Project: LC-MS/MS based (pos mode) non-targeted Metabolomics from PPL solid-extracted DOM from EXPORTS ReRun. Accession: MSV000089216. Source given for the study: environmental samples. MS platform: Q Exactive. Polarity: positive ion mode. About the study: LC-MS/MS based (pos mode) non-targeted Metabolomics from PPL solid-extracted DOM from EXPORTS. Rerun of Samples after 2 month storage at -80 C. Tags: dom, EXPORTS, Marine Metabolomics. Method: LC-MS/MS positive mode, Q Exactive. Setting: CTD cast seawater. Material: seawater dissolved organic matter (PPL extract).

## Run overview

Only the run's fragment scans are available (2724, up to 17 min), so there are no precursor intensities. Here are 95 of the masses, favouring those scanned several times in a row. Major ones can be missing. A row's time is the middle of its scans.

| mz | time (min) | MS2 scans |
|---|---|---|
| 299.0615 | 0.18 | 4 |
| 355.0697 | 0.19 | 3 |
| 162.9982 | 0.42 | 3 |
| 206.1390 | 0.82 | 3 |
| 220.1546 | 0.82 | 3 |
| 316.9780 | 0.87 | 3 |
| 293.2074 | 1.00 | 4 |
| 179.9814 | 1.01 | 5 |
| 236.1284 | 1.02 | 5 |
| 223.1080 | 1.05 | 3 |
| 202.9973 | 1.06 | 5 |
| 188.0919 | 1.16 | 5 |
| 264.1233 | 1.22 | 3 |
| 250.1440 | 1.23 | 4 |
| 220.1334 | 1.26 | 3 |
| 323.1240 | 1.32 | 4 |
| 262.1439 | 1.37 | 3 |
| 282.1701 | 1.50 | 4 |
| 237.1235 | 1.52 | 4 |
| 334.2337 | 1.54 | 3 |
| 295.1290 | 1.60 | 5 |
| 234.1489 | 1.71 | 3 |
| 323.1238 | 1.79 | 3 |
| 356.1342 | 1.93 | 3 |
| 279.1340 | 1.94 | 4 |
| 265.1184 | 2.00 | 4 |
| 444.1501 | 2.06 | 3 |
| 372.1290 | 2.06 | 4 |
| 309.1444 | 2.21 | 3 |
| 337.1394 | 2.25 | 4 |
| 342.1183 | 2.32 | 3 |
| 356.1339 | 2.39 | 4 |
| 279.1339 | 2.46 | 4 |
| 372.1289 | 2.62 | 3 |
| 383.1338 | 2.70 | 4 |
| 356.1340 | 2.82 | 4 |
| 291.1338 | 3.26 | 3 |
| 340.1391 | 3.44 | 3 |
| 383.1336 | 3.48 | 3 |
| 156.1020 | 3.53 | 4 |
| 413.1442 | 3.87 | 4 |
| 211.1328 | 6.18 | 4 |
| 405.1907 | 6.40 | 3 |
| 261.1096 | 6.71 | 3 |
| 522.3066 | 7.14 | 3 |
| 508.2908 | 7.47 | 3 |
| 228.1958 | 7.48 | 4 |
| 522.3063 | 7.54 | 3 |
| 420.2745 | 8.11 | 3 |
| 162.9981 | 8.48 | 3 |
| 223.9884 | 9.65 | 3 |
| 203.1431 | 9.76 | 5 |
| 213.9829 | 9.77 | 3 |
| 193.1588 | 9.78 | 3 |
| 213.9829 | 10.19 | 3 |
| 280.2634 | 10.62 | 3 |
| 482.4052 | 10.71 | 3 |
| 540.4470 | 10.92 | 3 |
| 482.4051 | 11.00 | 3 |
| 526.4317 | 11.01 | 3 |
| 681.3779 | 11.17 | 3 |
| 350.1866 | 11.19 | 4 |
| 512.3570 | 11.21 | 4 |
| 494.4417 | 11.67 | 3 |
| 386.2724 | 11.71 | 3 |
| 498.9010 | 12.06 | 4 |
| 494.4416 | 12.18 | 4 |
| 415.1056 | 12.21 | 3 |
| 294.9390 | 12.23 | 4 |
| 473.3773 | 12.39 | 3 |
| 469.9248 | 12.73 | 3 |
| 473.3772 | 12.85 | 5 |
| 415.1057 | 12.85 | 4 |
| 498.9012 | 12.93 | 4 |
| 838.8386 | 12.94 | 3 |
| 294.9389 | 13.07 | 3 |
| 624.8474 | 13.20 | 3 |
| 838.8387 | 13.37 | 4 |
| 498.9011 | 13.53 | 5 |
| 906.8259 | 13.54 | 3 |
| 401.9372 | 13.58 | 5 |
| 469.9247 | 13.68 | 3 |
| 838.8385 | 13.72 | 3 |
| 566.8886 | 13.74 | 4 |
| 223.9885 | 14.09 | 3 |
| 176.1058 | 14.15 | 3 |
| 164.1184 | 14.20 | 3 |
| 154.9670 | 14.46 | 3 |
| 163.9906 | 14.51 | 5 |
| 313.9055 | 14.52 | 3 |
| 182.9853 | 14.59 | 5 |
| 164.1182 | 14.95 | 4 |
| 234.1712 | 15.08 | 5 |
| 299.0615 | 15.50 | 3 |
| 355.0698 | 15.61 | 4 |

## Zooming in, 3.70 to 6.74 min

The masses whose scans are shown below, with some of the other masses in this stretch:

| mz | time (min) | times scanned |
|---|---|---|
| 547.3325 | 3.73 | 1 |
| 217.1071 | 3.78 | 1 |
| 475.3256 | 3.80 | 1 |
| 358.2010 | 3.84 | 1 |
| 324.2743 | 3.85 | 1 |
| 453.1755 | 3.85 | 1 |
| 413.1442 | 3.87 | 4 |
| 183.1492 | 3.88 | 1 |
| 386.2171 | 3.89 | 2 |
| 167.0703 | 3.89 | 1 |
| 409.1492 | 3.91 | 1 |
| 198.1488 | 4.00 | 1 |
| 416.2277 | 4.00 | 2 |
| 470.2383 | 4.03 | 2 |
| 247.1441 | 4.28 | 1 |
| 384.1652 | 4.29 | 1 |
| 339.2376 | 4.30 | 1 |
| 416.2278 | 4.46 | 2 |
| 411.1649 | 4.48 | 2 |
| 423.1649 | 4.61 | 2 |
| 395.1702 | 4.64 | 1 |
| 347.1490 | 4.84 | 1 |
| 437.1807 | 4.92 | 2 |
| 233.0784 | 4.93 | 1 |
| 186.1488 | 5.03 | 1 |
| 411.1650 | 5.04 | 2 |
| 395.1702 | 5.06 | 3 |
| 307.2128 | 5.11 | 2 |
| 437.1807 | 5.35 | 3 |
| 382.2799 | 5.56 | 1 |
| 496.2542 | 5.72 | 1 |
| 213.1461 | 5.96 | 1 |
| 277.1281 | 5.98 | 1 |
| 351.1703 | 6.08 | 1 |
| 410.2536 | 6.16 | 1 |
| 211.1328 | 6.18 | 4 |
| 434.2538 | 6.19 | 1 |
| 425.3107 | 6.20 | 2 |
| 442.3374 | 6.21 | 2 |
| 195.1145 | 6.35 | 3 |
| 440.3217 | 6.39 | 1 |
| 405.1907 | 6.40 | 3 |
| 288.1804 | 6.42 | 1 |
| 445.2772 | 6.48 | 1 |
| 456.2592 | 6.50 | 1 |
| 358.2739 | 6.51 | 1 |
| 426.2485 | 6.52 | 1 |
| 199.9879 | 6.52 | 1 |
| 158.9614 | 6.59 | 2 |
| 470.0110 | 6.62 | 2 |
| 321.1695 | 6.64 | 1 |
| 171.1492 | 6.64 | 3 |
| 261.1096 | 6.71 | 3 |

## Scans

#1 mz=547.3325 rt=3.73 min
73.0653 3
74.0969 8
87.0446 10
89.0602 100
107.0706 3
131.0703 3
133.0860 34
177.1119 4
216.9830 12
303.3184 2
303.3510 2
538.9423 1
[M+H]+ of C24H50O13, probably dodecaethylene glycol, OCCOCCOCCOCCOCCOCCOCCOCCOCCOCCOCCOCCO. Confidence 0.83. Likely class: Organooxygen compounds.
Structure candidates for C24H50O13 [M+H]+, most likely first: dodecaethylene glycol, OCCOCCOCCOCCOCCOCCOCCOCCOCCOCCOCCOCCO 0.83; not listed 0.17
Assigned peaks: 87.0446 = C4H7O2+; 89.0602 = C4H9O2+; 133.0860 = C6H13O3+; 177.1119 = C8H17O4+

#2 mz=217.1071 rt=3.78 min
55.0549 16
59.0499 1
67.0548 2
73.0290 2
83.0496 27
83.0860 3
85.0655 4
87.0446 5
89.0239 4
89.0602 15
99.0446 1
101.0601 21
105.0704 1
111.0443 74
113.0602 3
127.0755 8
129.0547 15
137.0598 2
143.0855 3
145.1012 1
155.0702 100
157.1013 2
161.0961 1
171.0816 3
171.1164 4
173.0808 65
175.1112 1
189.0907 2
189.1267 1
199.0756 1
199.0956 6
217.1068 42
C10H17O5+; most likely C10H16O5 as [M+H]+. No structure assigned. Confidence 0.88.
Assigned peaks: 55.0549 = C4H7+ (C6H10O5 lost); 83.0496 = C5H7O+ (C5H10O4 lost); 87.0446 = C4H7O2+ (C6H10O3 lost); 89.0602 = C4H9O2+ (C6H8O3 lost); 101.0601 = C5H9O2+ (C5H8O3 lost); 111.0443 = C6H7O2+ (C4H10O3 lost); 127.0755 = C7H11O2+ (C3H6O3 lost); 129.0547 = C6H9O3+ (C4H8O2 lost); 155.0702 = C8H11O3+ (C2H6O2 lost); 173.0808 = C8H13O4+ (C2H4O lost); 217.1068 = precursor

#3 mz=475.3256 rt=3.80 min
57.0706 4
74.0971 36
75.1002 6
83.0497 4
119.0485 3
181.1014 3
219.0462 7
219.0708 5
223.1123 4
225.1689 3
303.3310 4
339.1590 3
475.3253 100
C24H44N4NaO4+; most likely C24H44N4O4 as [M+Na]+. No structure assigned. Another ion of the same compound would help confirm this. Confidence 0.73.
Assigned peaks: 57.0706 = C4H9+; 74.0971 = C4H12N+; 83.0497 = C5H7O+; 181.1014 = C14H13+; 223.1123 = C16H15O+; 225.1689 = C9H22N4NaO+; 475.3253 = precursor

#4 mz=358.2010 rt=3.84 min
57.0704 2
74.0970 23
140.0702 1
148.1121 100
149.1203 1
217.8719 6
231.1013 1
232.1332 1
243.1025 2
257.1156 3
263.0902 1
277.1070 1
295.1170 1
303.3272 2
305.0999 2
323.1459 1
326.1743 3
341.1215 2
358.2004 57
Tentative composition C21H28NO4+. Confidence 0.87.
Assigned peaks: 74.0970 = C4H12N+; 148.1121 = C10H14N+; 358.2004 = precursor

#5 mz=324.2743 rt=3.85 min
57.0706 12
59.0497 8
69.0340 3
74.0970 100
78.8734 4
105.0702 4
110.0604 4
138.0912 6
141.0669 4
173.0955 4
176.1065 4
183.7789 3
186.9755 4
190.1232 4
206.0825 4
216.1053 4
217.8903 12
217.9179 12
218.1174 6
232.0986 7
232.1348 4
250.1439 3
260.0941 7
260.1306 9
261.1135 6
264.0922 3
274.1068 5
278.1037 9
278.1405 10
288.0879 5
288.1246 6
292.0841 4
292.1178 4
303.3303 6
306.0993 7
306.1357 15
Tentative composition C16H38NO5+. Confidence 0.57.
Assigned peaks: 57.0706 = C4H9+; 59.0497 = C3H7O+; 105.0702 = C8H9+

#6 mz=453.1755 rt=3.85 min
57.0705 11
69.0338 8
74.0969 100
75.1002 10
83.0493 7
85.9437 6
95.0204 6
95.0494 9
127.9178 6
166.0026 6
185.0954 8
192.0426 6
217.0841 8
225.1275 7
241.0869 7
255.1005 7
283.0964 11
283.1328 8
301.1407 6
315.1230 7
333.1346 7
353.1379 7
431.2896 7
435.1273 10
By mass alone: 95.0494 C6H7O+, 83.0493 C5H7O+, 74.0969 C4H12N+, 69.0338 C4H5O+, 57.0705 C4H9+.

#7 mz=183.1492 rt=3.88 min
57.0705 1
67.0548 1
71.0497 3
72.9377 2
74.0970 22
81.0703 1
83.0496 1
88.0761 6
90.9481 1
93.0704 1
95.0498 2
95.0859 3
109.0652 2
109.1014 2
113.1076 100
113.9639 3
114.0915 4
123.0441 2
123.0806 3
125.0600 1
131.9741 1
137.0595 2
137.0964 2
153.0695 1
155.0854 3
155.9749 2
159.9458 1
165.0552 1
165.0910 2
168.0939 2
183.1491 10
C10H19N2O+; most likely C10H18N2O as [M+H]+. No structure assigned. Confidence 0.75.
Assigned peaks: 74.0970 = C4H12N+ (C6H7NO lost); 88.0761 = C4H10NO+ (C6H9N lost); 113.1076 = C6H13N2+ (C4H6O lost); 183.1491 = precursor

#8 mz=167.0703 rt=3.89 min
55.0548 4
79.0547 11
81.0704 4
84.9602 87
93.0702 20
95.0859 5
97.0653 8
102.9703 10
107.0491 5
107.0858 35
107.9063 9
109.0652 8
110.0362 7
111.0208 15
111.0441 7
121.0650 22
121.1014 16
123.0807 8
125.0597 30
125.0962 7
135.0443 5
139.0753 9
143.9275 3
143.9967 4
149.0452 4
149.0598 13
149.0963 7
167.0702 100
C9H11O3+; most likely C9H10O3 as [M+H]+. No structure assigned. Confidence 0.81.
Structure candidates for C9H10O3 [M+H]+, most likely first: 3-phenyllactic acid, O=C(O)C(O)Cc1ccccc1 0.06; 3-[5-(hydroxymethyl)furan-2-yl]-2-methylprop-2-enal, CC(C=O)=Cc1ccc(CO)o1 0.04; not listed 0.90
Assigned peaks: 55.0548 = C4H7+ (C5H4O3 lost); 79.0547 = C6H7+ (C3H4O3 lost); 81.0704 = C6H9+ (C3H2O3 lost); 93.0702 = C7H9+ (C2H2O3 lost); 95.0859 = C7H11+ (C2O3 lost); 97.0653 = C6H9O+ (C3H2O2 lost); 107.0491 = C7H7O+ (C2H4O2 lost); 109.0652 = C7H9O+ (C2H2O2 lost); 111.0441 = C6H7O2+ (C3H4O lost); 121.0650 = C8H9O+ (CH2O2 lost); 123.0807 = C8H11O+ (CO2 lost); 125.0597 = C7H9O2+ (C2H2O lost); 135.0443 = C8H7O2+ (CH4O lost); 139.0753 = C8H11O2+ (CO lost); 149.0598 = C9H9O2+ (H2O lost); 167.0702 = precursor

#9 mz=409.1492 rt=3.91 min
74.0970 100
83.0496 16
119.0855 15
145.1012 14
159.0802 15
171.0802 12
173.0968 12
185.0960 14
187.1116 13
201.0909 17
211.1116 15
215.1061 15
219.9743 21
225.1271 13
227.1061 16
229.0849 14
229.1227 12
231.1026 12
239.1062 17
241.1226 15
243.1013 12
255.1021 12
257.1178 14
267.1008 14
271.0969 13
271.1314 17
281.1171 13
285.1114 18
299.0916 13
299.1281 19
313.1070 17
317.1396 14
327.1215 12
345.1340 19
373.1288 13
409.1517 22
C20H25O9+; most likely C20H24O9 as [M+H]+. No structure assigned. Confidence 0.93.
Structure candidates for C20H24O9 [M+H]+, most likely first: Eurycomanone, C=C1C(O)C2(O)OCC34C(CC5C(C)=CC(=O)C(O)C5(C)C23)OC(=O)C(O)C14O 0.20; CC1=CC(=O)C(O)C2(C)C1CC1OC(=O)C(O)C3(O)C(C)C4(O)C(=O)OCC13C42 0.11; CC1C(=O)OC2C(O)C34C5CC(C(C)(C)C)C36CC(=O)OC6OC4(C(=O)O5)C12O 0.07; CC1C(=O)OC2CC34C5OC(=O)C3(OC3OC(=O)C(O)C34C(C(C)(C)C)C5O)C21 0.04; not listed 0.58
Assigned peaks: 83.0496 = C5H7O+; 119.0855 = C9H11+; 145.1012 = C11H13+; 159.0802 = C11H11O+; 171.0802 = C12H11O+; 173.0968 = C12H13O+; 185.0960 = C13H13O+; 187.1116 = C13H15O+; 201.0909 = C13H13O2+; 211.1116 = C15H15O+ (C5H10O8 lost); 225.1271 = C16H17O+ (C4H8O8 lost); 229.1227 = C15H17O2+ (C5H8O7 lost); 231.1026 = C14H15O3+ (C6H10O6 lost); 241.1226 = C16H17O2+ (C4H8O7 lost); 243.1013 = C15H15O3+ (C5H10O6 lost); 255.1021 = C16H15O3+ (C4H10O6 lost); 257.1178 = C16H17O3+ (C4H8O6 lost); 271.0969 = C16H15O4+ (C4H10O5 lost); 281.1171 = C18H17O3+; 299.0916 = C17H15O5+; 299.1281 = C18H19O4+ (C2H6O5 lost); 313.1070 = C18H17O5+; 317.1396 = C18H21O5+ (C2H4O4 lost); 345.1340 = C19H21O6+ (CH2O2 + H2O lost); 373.1288 = C20H21O7+ (2 H2O lost); 409.1517 = precursor

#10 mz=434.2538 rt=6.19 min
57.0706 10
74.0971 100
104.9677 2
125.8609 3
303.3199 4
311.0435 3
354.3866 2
By mass alone: 74.0971 C4H12N+. Formula candidates: C24H36NO6+ 0.27.

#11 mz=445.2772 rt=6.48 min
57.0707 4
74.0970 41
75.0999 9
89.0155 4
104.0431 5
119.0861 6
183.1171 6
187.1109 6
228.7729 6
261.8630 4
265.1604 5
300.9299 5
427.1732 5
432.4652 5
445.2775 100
By mass alone: 119.0861 C9H11+, 74.0970 C4H12N+.

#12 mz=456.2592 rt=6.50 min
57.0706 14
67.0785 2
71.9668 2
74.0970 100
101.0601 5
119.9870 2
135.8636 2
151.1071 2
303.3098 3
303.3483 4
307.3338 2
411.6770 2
By mass alone: 74.0970 C4H12N+. Formula candidates: C23H38NO8+ 0.36.

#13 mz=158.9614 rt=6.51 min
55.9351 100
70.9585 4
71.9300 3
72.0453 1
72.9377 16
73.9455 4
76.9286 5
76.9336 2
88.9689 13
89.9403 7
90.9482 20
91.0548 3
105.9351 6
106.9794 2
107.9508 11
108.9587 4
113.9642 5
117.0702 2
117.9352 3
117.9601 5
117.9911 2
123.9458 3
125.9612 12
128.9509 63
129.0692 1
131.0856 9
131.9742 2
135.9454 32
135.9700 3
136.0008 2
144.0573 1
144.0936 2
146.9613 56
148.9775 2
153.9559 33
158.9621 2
Likely salt cluster ion. Confidence 0.80.

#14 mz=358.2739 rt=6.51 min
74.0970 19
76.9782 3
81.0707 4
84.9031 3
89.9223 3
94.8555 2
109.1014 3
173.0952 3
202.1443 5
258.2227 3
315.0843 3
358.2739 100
Tentative composition C23H36NO2+. Confidence 0.52.
Assigned peaks: 74.0970 = C4H12N+; 81.0707 = C6H9+; 109.1014 = C8H13+; 258.2227 = C18H28N+ (C5H8O2 lost); 358.2739 = precursor

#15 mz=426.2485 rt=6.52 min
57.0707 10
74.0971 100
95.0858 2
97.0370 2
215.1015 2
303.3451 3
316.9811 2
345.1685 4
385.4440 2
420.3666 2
Tentative composition C22H36NO7+. A better scan would help confirm this. Confidence 0.87.
Assigned peaks: 57.0707 = C4H9+; 74.0971 = C4H12N+

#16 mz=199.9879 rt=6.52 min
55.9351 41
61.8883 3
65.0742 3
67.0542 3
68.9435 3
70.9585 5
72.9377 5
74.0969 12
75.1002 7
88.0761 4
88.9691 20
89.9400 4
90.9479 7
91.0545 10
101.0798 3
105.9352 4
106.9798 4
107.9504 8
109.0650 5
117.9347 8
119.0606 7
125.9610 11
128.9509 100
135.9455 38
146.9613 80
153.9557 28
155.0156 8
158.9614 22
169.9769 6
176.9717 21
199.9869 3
Likely inorganic or metal-containing ion. Confidence 0.80.

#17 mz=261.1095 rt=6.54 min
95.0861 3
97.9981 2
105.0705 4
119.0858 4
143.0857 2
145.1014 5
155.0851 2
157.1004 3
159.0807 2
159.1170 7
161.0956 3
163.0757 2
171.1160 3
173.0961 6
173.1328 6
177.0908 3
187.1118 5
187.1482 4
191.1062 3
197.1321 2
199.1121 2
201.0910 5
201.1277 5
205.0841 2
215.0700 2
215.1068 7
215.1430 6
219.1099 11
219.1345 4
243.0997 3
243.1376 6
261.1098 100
Tentative composition C13H18NaO4+. Confidence 0.65.
Assigned peaks: 95.0861 = C7H11+ (C6H7NaO4 lost); 105.0705 = C8H9+ (C5H9NaO4 lost); 119.0858 = C9H11+ (C4H7NaO4 lost); 143.0857 = C11H11+; 145.1014 = C11H13+ (C2H5NaO4 lost); 155.0851 = C12H11+; 159.0807 = C11H11O+; 159.1170 = C12H15+ (CH3NaO4 lost); 161.0956 = C11H13O+ (C2H5NaO3 lost); 163.0757 = C10H11O2+ (C3H7NaO2 lost); 173.0961 = C12H13O+; 177.0908 = C11H13O2+ (C2H5NaO2 lost); 187.1118 = C13H15O+; 191.1062 = C12H15O2+ (CH3NaO2 lost); 201.0910 = C13H13O2+; 205.0841 = C10H14NaO3+ (C3H4O lost); 243.0997 = C13H16NaO3+ (H2O lost); 261.1098 = precursor

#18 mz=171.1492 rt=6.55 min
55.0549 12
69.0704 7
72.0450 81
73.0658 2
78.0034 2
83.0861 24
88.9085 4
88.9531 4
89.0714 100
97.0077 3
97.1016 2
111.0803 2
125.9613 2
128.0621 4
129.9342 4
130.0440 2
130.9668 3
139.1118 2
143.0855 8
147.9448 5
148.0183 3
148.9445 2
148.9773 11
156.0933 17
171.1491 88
[M+H]+ of C9H18N2O; best candidate, uncertain: 3-Cyclohexyl-1,1-dimethylurea, CN(C)C(=O)NC1CCCCC1. Confidence 0.54.
Structure candidates for C9H18N2O [M+H]+, most likely first: 3-Cyclohexyl-1,1-dimethylurea, CN(C)C(=O)NC1CCCCC1 0.54; not listed 0.46
Assigned peaks: 55.0549 = C4H7+ (C5H12N2O lost); 69.0704 = C5H9+ (C4H10N2O lost); 72.0450 = C3H6NO+ (C6H13N lost); 83.0861 = C6H11+ (C3H8N2O lost); 89.0714 = C3H9N2O+ (C6H10 lost); 171.1491 = precursor

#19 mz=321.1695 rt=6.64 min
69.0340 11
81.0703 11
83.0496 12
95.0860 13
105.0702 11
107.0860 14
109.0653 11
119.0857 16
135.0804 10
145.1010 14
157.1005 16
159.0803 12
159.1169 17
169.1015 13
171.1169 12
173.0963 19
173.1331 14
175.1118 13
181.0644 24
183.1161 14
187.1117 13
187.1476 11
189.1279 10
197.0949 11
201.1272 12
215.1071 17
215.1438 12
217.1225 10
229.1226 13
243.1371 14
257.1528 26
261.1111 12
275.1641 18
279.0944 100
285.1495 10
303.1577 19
C18H25O5+; most likely C18H24O5 as [M+H]+. No structure assigned. Confidence 0.88.
Assigned peaks: 69.0340 = C4H5O+; 81.0703 = C6H9+; 83.0496 = C5H7O+; 95.0860 = C7H11+; 105.0702 = C8H9+; 107.0860 = C8H11+; 109.0653 = C7H9O+; 119.0857 = C9H11+; 135.0804 = C9H11O+ (C9H14O4 lost); 145.1010 = C11H13+ (C7H12O5 lost); 159.0803 = C11H11O+ (C7H14O4 lost); 159.1169 = C12H15+ (C6H10O5 lost); 169.1015 = C13H13+ (C5H12O5 lost); 171.1169 = C13H15+ (C5H10O5 lost); 173.0963 = C12H13O+ (C6H12O4 lost); 173.1331 = C13H17+ (C5H8O5 lost); 175.1118 = C12H15O+ (C6H10O4 lost); 187.1117 = C13H15O+ (C5H10O4 lost); 189.1279 = C13H17O+ (C5H8O4 lost); 201.1272 = C14H17O+ (C4H8O4 lost); 215.1071 = C14H15O2+ (C4H10O3 lost); 215.1438 = C15H19O+ (C3H6O4 lost); 217.1225 = C14H17O2+ (C4H8O3 lost); 229.1226 = C15H17O2+ (C3H8O3 lost); 275.1641 = C17H23O3+ (CH2O2 lost); 285.1495 = C18H21O3+ (2 H2O lost)

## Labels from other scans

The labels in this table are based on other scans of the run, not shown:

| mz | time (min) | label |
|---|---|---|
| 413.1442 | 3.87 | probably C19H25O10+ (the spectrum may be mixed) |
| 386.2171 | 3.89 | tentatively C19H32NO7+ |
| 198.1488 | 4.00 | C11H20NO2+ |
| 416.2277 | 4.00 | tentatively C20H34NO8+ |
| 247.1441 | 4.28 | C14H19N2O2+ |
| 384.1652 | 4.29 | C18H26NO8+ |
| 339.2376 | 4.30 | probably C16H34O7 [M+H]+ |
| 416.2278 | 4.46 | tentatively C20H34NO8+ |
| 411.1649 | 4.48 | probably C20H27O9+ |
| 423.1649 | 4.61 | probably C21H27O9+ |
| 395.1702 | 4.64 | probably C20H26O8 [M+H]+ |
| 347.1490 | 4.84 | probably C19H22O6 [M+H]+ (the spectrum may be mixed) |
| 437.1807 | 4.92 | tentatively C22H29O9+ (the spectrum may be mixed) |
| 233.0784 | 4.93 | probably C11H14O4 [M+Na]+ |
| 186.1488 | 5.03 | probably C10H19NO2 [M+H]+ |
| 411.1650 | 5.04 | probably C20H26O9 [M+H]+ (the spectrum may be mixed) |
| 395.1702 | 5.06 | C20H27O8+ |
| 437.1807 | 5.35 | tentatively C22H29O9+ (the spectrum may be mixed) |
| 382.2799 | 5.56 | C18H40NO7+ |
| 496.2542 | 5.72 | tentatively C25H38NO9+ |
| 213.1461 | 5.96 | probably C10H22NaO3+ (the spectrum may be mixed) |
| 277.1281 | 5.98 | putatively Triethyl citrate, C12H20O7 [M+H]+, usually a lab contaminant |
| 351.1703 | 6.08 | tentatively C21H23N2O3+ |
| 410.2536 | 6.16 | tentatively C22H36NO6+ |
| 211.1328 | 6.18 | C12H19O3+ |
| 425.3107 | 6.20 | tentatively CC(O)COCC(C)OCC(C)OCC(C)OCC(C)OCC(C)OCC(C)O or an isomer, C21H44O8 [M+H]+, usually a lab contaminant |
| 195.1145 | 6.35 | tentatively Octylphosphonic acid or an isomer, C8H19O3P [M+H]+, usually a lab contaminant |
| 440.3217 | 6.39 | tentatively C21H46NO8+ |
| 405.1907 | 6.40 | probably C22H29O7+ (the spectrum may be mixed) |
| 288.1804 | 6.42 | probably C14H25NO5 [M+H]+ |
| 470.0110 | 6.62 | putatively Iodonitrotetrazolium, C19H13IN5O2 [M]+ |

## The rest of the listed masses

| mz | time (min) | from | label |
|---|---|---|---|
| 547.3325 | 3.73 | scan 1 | likely dodecaethylene glycol, C24H50O13 [M+H]+, usually a lab contaminant |
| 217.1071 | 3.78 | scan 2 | probably C10H16O5 [M+H]+ |
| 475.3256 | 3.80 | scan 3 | probably C24H44N4O4 [M+Na]+ |
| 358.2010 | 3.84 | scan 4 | tentatively C21H28NO4+ |
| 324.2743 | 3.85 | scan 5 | tentatively C16H38NO5+ |
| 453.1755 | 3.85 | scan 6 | no label |
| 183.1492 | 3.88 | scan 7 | probably C10H18N2O [M+H]+ |
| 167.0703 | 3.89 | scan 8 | probably C9H10O3 [M+H]+ |
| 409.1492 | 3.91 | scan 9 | probably C20H24O9 [M+H]+ |
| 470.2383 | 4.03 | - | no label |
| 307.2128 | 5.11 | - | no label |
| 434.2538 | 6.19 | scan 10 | no label |
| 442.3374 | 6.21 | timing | probably [M+NH4]+ of the molecule that gives 425.3107 (tentatively CC(O)COCC(C)OCC(C)OCC(C)OCC(C)OCC(C)OCC(C)O or an isomer), usually a lab contaminant |
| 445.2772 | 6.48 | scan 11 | no label |
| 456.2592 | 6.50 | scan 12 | no label |
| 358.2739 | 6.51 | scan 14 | tentatively C23H36NO2+ |
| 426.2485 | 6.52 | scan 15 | tentatively C22H36NO7+ |
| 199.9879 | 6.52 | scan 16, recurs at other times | probably an inorganic or metal-containing ion (perhaps background, or a peak's tail) |
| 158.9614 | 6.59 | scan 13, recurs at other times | probably a salt cluster ion (perhaps background, or a peak's tail) |
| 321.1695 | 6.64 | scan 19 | probably C18H24O5 [M+H]+ |
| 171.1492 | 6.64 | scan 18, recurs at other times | tentatively 3-Cyclohexyl-1,1-dimethylurea, C9H18N2O [M+H]+ (perhaps background, or a peak's tail) |
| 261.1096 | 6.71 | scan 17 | tentatively C13H18NaO4+ |

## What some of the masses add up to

- At 6.20 min, 2 masses probably come from one molecule, tentatively CC(O)COCC(C)OCC(C)OCC(C)OCC(C)OCC(C)OCC(C)O or an isomer (C21H44O8), usually a lab contaminant: 425.3107 [M+H]+ and 442.3374 [M+NH4]+.